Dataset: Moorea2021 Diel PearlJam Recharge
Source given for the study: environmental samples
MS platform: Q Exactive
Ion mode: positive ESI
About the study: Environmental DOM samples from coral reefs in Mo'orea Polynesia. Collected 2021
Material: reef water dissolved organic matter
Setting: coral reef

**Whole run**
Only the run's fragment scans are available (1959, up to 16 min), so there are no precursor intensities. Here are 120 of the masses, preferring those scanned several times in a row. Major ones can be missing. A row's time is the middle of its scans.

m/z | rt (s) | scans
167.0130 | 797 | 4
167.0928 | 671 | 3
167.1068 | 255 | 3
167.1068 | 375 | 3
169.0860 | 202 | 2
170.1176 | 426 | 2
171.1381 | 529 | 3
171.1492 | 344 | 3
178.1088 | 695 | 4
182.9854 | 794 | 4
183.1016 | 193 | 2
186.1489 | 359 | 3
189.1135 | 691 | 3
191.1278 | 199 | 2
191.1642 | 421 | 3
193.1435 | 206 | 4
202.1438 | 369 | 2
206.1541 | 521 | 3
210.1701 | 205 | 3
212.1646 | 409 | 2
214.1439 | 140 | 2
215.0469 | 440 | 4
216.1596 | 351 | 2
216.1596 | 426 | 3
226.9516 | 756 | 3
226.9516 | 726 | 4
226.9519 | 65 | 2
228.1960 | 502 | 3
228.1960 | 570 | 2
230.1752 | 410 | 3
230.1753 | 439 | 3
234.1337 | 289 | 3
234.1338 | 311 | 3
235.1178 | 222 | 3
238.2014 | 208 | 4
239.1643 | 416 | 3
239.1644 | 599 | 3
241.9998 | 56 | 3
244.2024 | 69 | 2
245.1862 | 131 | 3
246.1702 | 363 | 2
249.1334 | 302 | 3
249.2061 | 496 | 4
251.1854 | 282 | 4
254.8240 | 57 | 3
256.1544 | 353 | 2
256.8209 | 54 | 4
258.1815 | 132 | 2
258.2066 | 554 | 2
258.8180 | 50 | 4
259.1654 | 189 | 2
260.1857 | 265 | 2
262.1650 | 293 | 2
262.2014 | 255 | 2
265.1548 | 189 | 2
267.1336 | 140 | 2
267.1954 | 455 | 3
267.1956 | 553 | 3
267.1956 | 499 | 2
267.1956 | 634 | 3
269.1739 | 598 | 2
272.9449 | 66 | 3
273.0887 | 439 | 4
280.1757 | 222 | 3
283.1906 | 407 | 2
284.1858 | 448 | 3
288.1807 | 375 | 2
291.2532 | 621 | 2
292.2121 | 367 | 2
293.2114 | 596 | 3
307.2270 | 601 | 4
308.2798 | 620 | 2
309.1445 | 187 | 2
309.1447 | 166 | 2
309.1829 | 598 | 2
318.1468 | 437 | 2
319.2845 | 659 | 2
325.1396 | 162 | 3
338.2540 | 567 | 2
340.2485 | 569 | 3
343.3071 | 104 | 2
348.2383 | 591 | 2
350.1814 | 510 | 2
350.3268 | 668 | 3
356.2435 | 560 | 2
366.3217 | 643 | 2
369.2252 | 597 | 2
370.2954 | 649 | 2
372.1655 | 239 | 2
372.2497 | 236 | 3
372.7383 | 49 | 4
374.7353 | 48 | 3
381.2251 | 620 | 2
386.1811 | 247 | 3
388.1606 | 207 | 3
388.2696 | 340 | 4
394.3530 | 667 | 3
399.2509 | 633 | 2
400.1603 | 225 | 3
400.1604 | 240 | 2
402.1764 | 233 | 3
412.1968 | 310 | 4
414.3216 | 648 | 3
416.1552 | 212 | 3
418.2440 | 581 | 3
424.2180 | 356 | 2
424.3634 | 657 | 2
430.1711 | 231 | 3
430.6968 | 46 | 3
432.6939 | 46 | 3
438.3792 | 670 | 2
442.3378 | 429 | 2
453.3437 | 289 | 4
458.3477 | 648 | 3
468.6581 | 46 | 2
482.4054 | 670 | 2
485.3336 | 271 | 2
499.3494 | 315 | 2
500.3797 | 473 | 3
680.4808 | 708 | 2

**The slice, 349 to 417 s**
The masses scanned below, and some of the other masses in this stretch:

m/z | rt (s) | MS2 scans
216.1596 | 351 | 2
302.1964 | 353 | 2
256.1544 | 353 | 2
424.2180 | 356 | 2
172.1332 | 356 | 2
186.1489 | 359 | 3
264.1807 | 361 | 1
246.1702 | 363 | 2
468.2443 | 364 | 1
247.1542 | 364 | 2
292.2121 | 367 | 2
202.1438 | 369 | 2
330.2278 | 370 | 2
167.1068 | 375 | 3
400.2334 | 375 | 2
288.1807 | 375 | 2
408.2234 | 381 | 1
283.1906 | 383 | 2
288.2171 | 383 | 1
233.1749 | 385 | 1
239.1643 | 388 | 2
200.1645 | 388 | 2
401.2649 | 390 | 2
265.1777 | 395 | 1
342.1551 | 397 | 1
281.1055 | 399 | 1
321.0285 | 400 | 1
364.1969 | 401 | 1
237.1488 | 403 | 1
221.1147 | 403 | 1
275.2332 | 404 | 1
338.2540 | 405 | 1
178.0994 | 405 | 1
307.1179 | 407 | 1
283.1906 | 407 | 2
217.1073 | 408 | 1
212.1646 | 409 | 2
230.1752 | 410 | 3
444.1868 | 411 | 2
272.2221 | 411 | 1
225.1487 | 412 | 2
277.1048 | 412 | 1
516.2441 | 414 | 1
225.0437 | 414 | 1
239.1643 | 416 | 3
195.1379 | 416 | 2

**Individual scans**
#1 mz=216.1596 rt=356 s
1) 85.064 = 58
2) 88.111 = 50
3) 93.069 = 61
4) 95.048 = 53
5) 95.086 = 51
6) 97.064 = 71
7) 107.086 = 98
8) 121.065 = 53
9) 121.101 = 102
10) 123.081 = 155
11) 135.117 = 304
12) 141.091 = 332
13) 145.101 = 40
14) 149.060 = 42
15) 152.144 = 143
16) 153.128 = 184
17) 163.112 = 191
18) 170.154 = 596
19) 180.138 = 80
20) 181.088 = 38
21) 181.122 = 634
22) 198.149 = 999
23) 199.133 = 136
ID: The ion is C11H22NO3+. This scan alone may not settle the call.
Peak formulas, by exact mass: 85.064 C5H9O+; 95.048 C6H7O+; 95.086 C7H11+; 107.086 C8H11+; 121.065 C8H9O+; 121.101 C9H13+; 123.081 C8H11O+; 135.117 C10H15+; 141.091 C8H13O2+ (C3H9NO lost); 145.101 C11H13+; 152.144 C10H18N+ (CH2O2 + H2O lost); 153.128 C10H17O+ (CH5NO2 lost); 163.112 C11H15O+ (2 H2O + NH3 lost); 170.154 C10H20NO+ (CH2O2 lost); 180.138 C11H18NO+ (2 H2O lost); 181.122 C11H17O2+ (H2O + NH3 lost); 198.149 C11H20NO2+ (H2O lost); 199.133 C11H19O3+ (NH3 lost)

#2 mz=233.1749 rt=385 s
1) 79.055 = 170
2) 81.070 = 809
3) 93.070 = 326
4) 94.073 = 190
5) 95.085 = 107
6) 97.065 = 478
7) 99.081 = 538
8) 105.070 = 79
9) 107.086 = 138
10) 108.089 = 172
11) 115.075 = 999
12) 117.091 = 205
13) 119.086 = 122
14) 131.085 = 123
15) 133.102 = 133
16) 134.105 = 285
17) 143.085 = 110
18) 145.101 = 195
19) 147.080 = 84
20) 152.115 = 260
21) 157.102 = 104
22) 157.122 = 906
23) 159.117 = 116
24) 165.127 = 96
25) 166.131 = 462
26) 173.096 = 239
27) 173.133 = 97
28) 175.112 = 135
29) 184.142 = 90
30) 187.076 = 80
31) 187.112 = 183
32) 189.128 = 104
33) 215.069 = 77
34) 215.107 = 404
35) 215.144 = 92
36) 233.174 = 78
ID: The ion is C12H25O4+.
Peak formulas, by exact mass: 79.055 C6H7+; 81.070 C6H9+; 93.070 C7H9+; 95.085 C7H11+; 97.065 C6H9O+; 99.081 C6H11O+; 105.070 C8H9+; 107.086 C8H11+; 115.075 C6H11O2+; 117.091 C6H13O2+; 119.086 C9H11+; 131.085 C10H11+; 133.102 C10H13+; 145.101 C11H13+; 157.122 C9H17O2+ (C3H8O2 lost); 165.127 C11H17O+; 233.174 C12H25O4+ (precursor)

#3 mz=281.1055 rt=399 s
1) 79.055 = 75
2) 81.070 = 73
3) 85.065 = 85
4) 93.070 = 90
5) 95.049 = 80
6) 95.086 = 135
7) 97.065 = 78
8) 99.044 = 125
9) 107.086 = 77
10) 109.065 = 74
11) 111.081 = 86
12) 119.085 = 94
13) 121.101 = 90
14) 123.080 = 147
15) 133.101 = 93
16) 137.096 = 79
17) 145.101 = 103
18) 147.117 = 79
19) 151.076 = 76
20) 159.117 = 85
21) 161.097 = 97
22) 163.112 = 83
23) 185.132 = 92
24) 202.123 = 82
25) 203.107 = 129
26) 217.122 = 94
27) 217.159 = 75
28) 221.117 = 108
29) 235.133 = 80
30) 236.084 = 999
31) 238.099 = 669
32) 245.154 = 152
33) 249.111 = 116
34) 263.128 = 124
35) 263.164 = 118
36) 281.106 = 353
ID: Ion formula probably C14H18ClN2O2+.
Peak formulas, by exact mass: 79.055 C6H7+; 81.070 C6H9+; 85.065 C5H9O+; 93.070 C7H9+; 95.049 C6H7O+; 95.086 C7H11+; 97.065 C6H9O+; 99.044 C5H7O2+; 107.086 C8H11+; 109.065 C7H9O+; 111.081 C7H11O+; 119.085 C9H11+; 121.101 C9H13+; 123.080 C8H11O+; 133.101 C10H13+; 137.096 C9H13O+; 145.101 C11H13+; 147.117 C11H15+; 151.076 C9H11O2+; 159.117 C12H15+; 161.097 C11H13O+; 163.112 C11H15O+; 185.132 C14H17+ (HClN2O2 lost); 202.123 C13H16NO+ (CH2ClNO lost); 203.107 C13H15O2+ (CH3ClN2 lost); 217.122 C14H17O2+ (HClN2 lost); 236.084 C13H15ClNO+ (CH3NO lost); 238.099 C13H17ClNO+ (HNCO lost); 281.106 C14H18ClN2O2+ (precursor)

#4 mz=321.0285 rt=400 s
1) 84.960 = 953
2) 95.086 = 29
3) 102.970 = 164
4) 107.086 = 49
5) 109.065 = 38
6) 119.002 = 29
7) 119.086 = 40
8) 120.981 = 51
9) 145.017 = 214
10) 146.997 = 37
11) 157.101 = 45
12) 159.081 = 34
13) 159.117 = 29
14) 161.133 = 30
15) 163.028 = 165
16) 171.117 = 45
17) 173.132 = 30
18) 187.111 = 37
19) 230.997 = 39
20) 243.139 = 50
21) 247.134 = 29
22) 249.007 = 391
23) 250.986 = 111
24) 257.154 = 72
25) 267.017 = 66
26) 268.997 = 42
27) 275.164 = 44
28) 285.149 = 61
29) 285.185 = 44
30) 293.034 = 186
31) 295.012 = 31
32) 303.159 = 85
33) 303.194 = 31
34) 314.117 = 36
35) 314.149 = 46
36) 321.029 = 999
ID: Neutral losses: CO to 293.034. By mass alone: 107.086 C8H11+.

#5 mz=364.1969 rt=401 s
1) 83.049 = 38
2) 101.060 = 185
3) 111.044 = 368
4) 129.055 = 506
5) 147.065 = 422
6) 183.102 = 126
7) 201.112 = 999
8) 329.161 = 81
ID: Tentatively 6-[4-(5-carboxypentanoyloxy)butoxy]-6-oxohexanoic acid, O=C(O)CCCCC(=O)OCCCCOC(=O)CCCCC(=O)O (C16H26O8, [M+NH4]+).
Peak formulas, by exact mass: 101.060 C5H9O2+; 111.044 C6H7O2+; 129.055 C6H9O3+; 147.065 C6H11O4+; 183.102 C10H15O3+; 201.112 C10H17O4+
Chance of each structure for C16H26O8 [M+NH4]+: 63% 6-[4-(5-carboxypentanoyloxy)butoxy]-6-oxohexanoic acid, O=C(O)CCCCC(=O)OCCCCOC(=O)CCCCC(=O)O; 15% 6-[3-(5-carboxypentanoyloxy)butoxy]-6-oxohexanoic acid, CC(CCOC(=O)CCCCC(=O)O)OC(=O)CCCCC(=O)O; 22% none of these

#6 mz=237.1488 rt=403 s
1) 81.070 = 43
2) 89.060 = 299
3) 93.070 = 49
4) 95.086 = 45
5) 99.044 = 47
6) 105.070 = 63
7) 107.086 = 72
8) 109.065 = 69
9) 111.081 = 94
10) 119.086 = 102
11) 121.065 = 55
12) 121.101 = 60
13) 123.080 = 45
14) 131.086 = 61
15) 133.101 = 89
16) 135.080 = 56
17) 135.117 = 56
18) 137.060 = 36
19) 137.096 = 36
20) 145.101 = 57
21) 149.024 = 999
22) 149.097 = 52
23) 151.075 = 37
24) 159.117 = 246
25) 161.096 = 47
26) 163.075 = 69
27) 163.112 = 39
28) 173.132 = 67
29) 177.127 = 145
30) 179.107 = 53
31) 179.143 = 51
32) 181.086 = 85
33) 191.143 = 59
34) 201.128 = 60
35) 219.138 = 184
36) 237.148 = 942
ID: C14H21O3+; most likely C14H20O3 as [M+H]+. No structure assigned.

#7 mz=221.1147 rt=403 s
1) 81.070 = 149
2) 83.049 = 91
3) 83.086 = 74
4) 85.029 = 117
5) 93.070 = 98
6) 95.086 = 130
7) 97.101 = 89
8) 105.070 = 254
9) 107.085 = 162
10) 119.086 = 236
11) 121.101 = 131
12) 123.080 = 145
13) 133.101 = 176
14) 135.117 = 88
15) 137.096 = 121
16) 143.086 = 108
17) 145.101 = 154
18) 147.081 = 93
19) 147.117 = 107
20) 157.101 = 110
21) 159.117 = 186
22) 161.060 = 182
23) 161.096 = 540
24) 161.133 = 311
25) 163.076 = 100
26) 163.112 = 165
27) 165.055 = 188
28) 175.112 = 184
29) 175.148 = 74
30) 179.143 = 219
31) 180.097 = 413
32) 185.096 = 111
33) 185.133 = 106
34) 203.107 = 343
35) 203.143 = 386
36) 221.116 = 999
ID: Ion formula probably C11H18NaO3+. Another ion of the same compound would help confirm this.
Peak formulas, by exact mass: 81.070 C6H9+; 83.049 C5H7O+; 83.086 C6H11+; 85.029 C4H5O2+; 93.070 C7H9+; 95.086 C7H11+; 97.101 C7H13+; 105.070 C8H9+; 107.085 C8H11+; 119.086 C9H11+; 121.101 C9H13+; 123.080 C8H11O+ (C3H7NaO2 lost); 133.101 C10H13+; 135.117 C10H15+ (CH3NaO3 lost); 137.096 C9H13O+ (C2H5NaO2 lost); 143.086 C11H11+; 145.101 C11H13+; 147.081 C10H11O+; 147.117 C11H15+; 161.096 C11H13O+; 163.112 C11H15O+; 221.116 C11H18NaO3+ (precursor)

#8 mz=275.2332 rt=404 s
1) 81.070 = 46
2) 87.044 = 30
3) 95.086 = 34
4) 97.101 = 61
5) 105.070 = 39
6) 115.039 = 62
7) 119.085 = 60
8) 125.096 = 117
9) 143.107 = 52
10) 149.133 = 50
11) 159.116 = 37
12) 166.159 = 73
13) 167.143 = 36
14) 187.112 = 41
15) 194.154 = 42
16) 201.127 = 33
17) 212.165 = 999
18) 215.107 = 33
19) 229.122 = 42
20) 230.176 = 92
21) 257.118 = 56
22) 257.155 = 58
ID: The ion is C14H31N2O3+.
Peak formulas, by exact mass: 81.070 C6H9+; 97.101 C7H13+; 115.039 C5H7O3+; 119.085 C9H11+; 125.096 C8H13O+; 143.107 C8H15O2+; 149.133 C11H17+; 166.159 C11H20N+; 194.154 C12H20NO+; 212.165 C12H22NO2+; 230.176 C12H24NO3+ (C2H7N lost)
Chance of each structure for C14H27NO3 [M+NH4]+: 23% 12-(dimethylamino)-12-oxododecanoic acid, CN(C)C(=O)CCCCCCCCCCC(=O)O; 21% 12-(ethylamino)-12-oxododecanoic acid, CCNC(=O)CCCCCCCCCCC(=O)O; 3% N-Lauroylglycine, CCCCCCCCCCCC(=O)NCC(=O)O; 53% none of these

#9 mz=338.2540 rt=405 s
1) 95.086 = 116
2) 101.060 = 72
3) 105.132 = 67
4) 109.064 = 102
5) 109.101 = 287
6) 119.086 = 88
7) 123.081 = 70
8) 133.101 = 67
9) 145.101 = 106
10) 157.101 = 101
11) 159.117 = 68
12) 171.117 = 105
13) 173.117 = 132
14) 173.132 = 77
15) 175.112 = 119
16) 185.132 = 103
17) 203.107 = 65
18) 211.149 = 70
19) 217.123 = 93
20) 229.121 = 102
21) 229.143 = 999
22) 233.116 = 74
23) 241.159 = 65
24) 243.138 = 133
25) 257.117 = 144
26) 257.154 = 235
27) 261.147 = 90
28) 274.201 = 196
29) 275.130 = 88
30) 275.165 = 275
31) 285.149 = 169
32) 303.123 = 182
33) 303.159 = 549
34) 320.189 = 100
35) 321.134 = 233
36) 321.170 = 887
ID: By mass alone: 133.101 C10H13+, 123.081 C8H11O+, 119.086 C9H11+, 109.101 C8H13+, 101.060 C5H9O2+, 95.086 C7H11+.

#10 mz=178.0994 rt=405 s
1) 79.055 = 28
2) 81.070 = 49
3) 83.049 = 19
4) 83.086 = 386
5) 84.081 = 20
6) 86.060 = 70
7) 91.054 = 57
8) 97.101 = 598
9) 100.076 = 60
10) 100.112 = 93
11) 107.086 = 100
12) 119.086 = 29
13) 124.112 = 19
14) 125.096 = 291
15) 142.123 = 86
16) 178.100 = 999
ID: Tentatively 8-chlorooctanamide, NC(=O)CCCCCCCCl (C8H16ClNO, [M+H]+).
Peak formulas, by exact mass: 79.055 C6H7+; 81.070 C6H9+; 83.086 C6H11+ (C2H6ClNO lost); 86.060 C4H8NO+ (C4H9Cl lost); 97.101 C7H13+ (CH4ClNO lost); 100.076 C5H10NO+ (C3H7Cl lost); 100.112 C6H14N+ (C2H3ClO lost); 142.123 C8H16NO+ (HCl lost); 178.100 C8H17ClNO+ (precursor)
Chance of each structure for C8H16ClNO [M+H]+: 64% 8-chlorooctanamide, NC(=O)CCCCCCCCl; 36% none of these

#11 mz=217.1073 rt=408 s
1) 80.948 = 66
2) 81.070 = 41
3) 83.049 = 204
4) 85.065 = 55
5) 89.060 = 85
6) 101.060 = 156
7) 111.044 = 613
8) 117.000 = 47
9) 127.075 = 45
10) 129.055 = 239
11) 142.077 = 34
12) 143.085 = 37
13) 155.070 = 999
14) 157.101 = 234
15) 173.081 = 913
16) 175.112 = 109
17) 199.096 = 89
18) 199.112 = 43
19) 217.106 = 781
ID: Tentatively Lactone G (AA-DEG), O=C1CCCCC(=O)OCCOCCO1 or a related isomer (C10H16O5, [M+H]+).
Peak formulas, by exact mass: 81.070 C6H9+; 83.049 C5H7O+; 85.065 C5H9O+; 89.060 C4H9O2+; 101.060 C5H9O2+; 111.044 C6H7O2+; 127.075 C7H11O2+ (C3H6O3 lost); 129.055 C6H9O3+ (C4H8O2 lost); 155.070 C8H11O3+ (C2H6O2 lost); 173.081 C8H13O4+ (C2H4O lost); 199.096 C10H15O4+ (H2O lost); 217.106 C10H17O5+ (precursor)
Chance of each structure for C10H16O5 [M+H]+: 42% Lactone G (AA-DEG), O=C1CCCCC(=O)OCCOCCO1; 58% none of these

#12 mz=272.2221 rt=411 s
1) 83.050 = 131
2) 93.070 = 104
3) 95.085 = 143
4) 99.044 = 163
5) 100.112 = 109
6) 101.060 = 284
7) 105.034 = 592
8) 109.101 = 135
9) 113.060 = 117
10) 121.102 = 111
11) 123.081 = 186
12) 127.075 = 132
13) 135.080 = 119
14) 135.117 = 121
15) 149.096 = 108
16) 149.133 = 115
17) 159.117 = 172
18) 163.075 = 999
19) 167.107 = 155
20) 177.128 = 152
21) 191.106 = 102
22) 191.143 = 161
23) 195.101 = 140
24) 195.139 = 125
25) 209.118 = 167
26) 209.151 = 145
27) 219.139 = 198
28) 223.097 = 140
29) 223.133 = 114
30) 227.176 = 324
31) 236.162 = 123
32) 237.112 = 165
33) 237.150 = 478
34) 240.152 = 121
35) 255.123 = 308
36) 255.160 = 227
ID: Ion formula probably C15H30NO3+.

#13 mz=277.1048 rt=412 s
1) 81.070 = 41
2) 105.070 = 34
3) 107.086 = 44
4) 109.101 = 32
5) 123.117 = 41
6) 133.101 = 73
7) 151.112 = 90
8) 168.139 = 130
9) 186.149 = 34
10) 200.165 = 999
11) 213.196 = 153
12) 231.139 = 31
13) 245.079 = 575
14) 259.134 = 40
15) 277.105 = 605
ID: The ion is C13H18NaO5+. Another ion of the same compound would help confirm this.

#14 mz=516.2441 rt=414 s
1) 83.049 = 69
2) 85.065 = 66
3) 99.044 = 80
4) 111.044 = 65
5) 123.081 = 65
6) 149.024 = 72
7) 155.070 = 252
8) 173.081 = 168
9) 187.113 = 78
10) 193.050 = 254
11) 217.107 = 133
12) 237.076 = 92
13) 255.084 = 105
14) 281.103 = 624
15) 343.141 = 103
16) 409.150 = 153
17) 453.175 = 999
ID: C24H38NO11+; most likely C24H34O11 as [M+NH4]+. No structure assigned.
Peak formulas, by exact mass: 83.049 C5H7O+; 85.065 C5H9O+; 99.044 C5H7O2+; 111.044 C6H7O2+; 123.081 C8H11O+; 149.024 C8H5O3+; 155.070 C8H11O3+; 173.081 C8H13O4+; 187.113 C13H15O+; 193.050 C10H9O4+; 217.107 C10H17O5+; 237.076 C12H13O5+; 281.103 C14H17O6+; 453.175 C22H29O10+

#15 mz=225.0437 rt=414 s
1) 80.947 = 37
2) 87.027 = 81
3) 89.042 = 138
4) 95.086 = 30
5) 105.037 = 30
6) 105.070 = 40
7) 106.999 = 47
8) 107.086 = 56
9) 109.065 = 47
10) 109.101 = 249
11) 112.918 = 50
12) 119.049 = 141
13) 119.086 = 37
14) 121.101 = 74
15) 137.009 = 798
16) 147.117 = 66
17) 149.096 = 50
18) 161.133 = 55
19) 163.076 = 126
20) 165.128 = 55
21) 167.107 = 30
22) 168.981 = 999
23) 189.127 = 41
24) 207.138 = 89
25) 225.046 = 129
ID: Neutral losses: C4H8 to 168.981. Ranked ion formulas (unconfirmed): C8H9N4O2S+, score 0.09.

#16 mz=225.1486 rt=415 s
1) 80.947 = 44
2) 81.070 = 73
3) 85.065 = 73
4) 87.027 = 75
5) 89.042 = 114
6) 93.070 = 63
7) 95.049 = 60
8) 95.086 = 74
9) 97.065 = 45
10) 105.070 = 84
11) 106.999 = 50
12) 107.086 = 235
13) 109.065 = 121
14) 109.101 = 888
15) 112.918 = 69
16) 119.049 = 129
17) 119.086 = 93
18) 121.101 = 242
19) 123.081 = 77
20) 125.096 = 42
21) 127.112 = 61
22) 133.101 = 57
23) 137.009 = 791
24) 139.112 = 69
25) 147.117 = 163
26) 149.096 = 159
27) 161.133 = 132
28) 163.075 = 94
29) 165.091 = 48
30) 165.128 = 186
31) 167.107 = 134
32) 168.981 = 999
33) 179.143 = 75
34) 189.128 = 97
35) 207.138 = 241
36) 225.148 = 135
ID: C13H21O3+; most likely C13H20O3 as [M+H]+. No structure assigned.
Peak formulas, by exact mass: 81.070 C6H9+; 85.065 C5H9O+; 93.070 C7H9+; 95.049 C6H7O+; 95.086 C7H11+; 97.065 C6H9O+; 105.070 C8H9+; 107.086 C8H11+; 109.065 C7H9O+; 109.101 C8H13+; 119.049 C8H7O+; 119.086 C9H11+; 121.101 C9H13+; 123.081 C8H11O+; 125.096 C8H13O+; 127.112 C8H15O+ (C5H6O2 lost); 133.101 C10H13+ (C3H8O3 lost); 139.112 C9H15O+ (C4H6O2 lost); 147.117 C11H15+ (C2H6O3 lost); 149.096 C10H13O+ (C3H8O2 lost); 161.133 C12H17+ (CH2O2 + H2O lost); 163.075 C10H11O2+; 165.091 C10H13O2+ (C3H8O lost); 165.128 C11H17O+ (C2H4O2 lost); 167.107 C10H15O2+ (C3H6O lost); 179.143 C12H19O+ (CH2O2 lost); 189.128 C13H17O+ (2 H2O lost); 207.138 C13H19O2+ (H2O lost); 225.148 C13H21O3+ (precursor)

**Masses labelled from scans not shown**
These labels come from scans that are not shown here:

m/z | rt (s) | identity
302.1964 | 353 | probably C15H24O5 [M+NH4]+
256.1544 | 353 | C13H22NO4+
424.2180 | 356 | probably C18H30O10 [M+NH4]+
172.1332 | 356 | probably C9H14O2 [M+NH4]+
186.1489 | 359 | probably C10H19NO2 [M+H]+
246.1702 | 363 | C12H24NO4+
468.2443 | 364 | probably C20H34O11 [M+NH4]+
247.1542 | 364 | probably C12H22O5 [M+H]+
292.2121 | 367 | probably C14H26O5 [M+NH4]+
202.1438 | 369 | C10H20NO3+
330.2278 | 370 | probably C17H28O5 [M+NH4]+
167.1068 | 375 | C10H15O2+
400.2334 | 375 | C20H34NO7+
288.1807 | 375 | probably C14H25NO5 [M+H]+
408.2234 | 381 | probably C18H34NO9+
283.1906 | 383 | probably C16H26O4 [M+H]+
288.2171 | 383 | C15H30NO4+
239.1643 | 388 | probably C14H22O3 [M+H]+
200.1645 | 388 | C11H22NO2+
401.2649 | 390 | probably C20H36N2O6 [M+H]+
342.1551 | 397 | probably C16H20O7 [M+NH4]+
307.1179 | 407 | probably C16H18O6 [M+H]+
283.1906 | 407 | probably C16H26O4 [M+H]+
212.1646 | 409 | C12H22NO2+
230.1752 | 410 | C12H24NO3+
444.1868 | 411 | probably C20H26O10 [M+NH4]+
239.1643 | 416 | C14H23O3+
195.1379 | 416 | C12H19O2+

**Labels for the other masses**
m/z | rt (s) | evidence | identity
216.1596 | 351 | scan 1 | probably C11H22NO3+
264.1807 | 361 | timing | probably [M+NH4]+ of the molecule that gives 247.1542 (C12H22O5)
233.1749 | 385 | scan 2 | C12H25O4+
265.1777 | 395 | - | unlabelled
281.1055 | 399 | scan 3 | tentatively C14H18ClN2O2+
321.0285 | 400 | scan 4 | unlabelled
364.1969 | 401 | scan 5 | tentatively 6-[4-(5-carboxypentanoyloxy)butoxy]-6-oxohexanoic acid, C16H26O8 [M+NH4]+, usually a lab contaminant
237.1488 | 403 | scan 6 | probably C14H20O3 [M+H]+
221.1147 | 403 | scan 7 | tentatively C11H18NaO3+
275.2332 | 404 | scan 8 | C14H31N2O3+
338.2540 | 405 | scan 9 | unlabelled
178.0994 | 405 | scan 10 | tentatively 8-chlorooctanamide, C8H16ClNO [M+H]+
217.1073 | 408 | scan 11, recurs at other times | tentatively Lactone G (AA-DEG) or an isomer, C10H16O5 [M+H]+, usually a lab contaminant (perhaps background, or a peak's tail)
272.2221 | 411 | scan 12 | tentatively C15H30NO3+
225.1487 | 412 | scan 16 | probably C13H20O3 [M+H]+
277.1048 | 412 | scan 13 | probably C13H18NaO5+
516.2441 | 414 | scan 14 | probably C24H34O11 [M+NH4]+
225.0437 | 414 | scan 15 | unlabelled

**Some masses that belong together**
- At 364 s, 2 masses probably come from one molecule, C12H22O5: 247.1542 [M+H]+ and 264.1807 [M+NH4]+.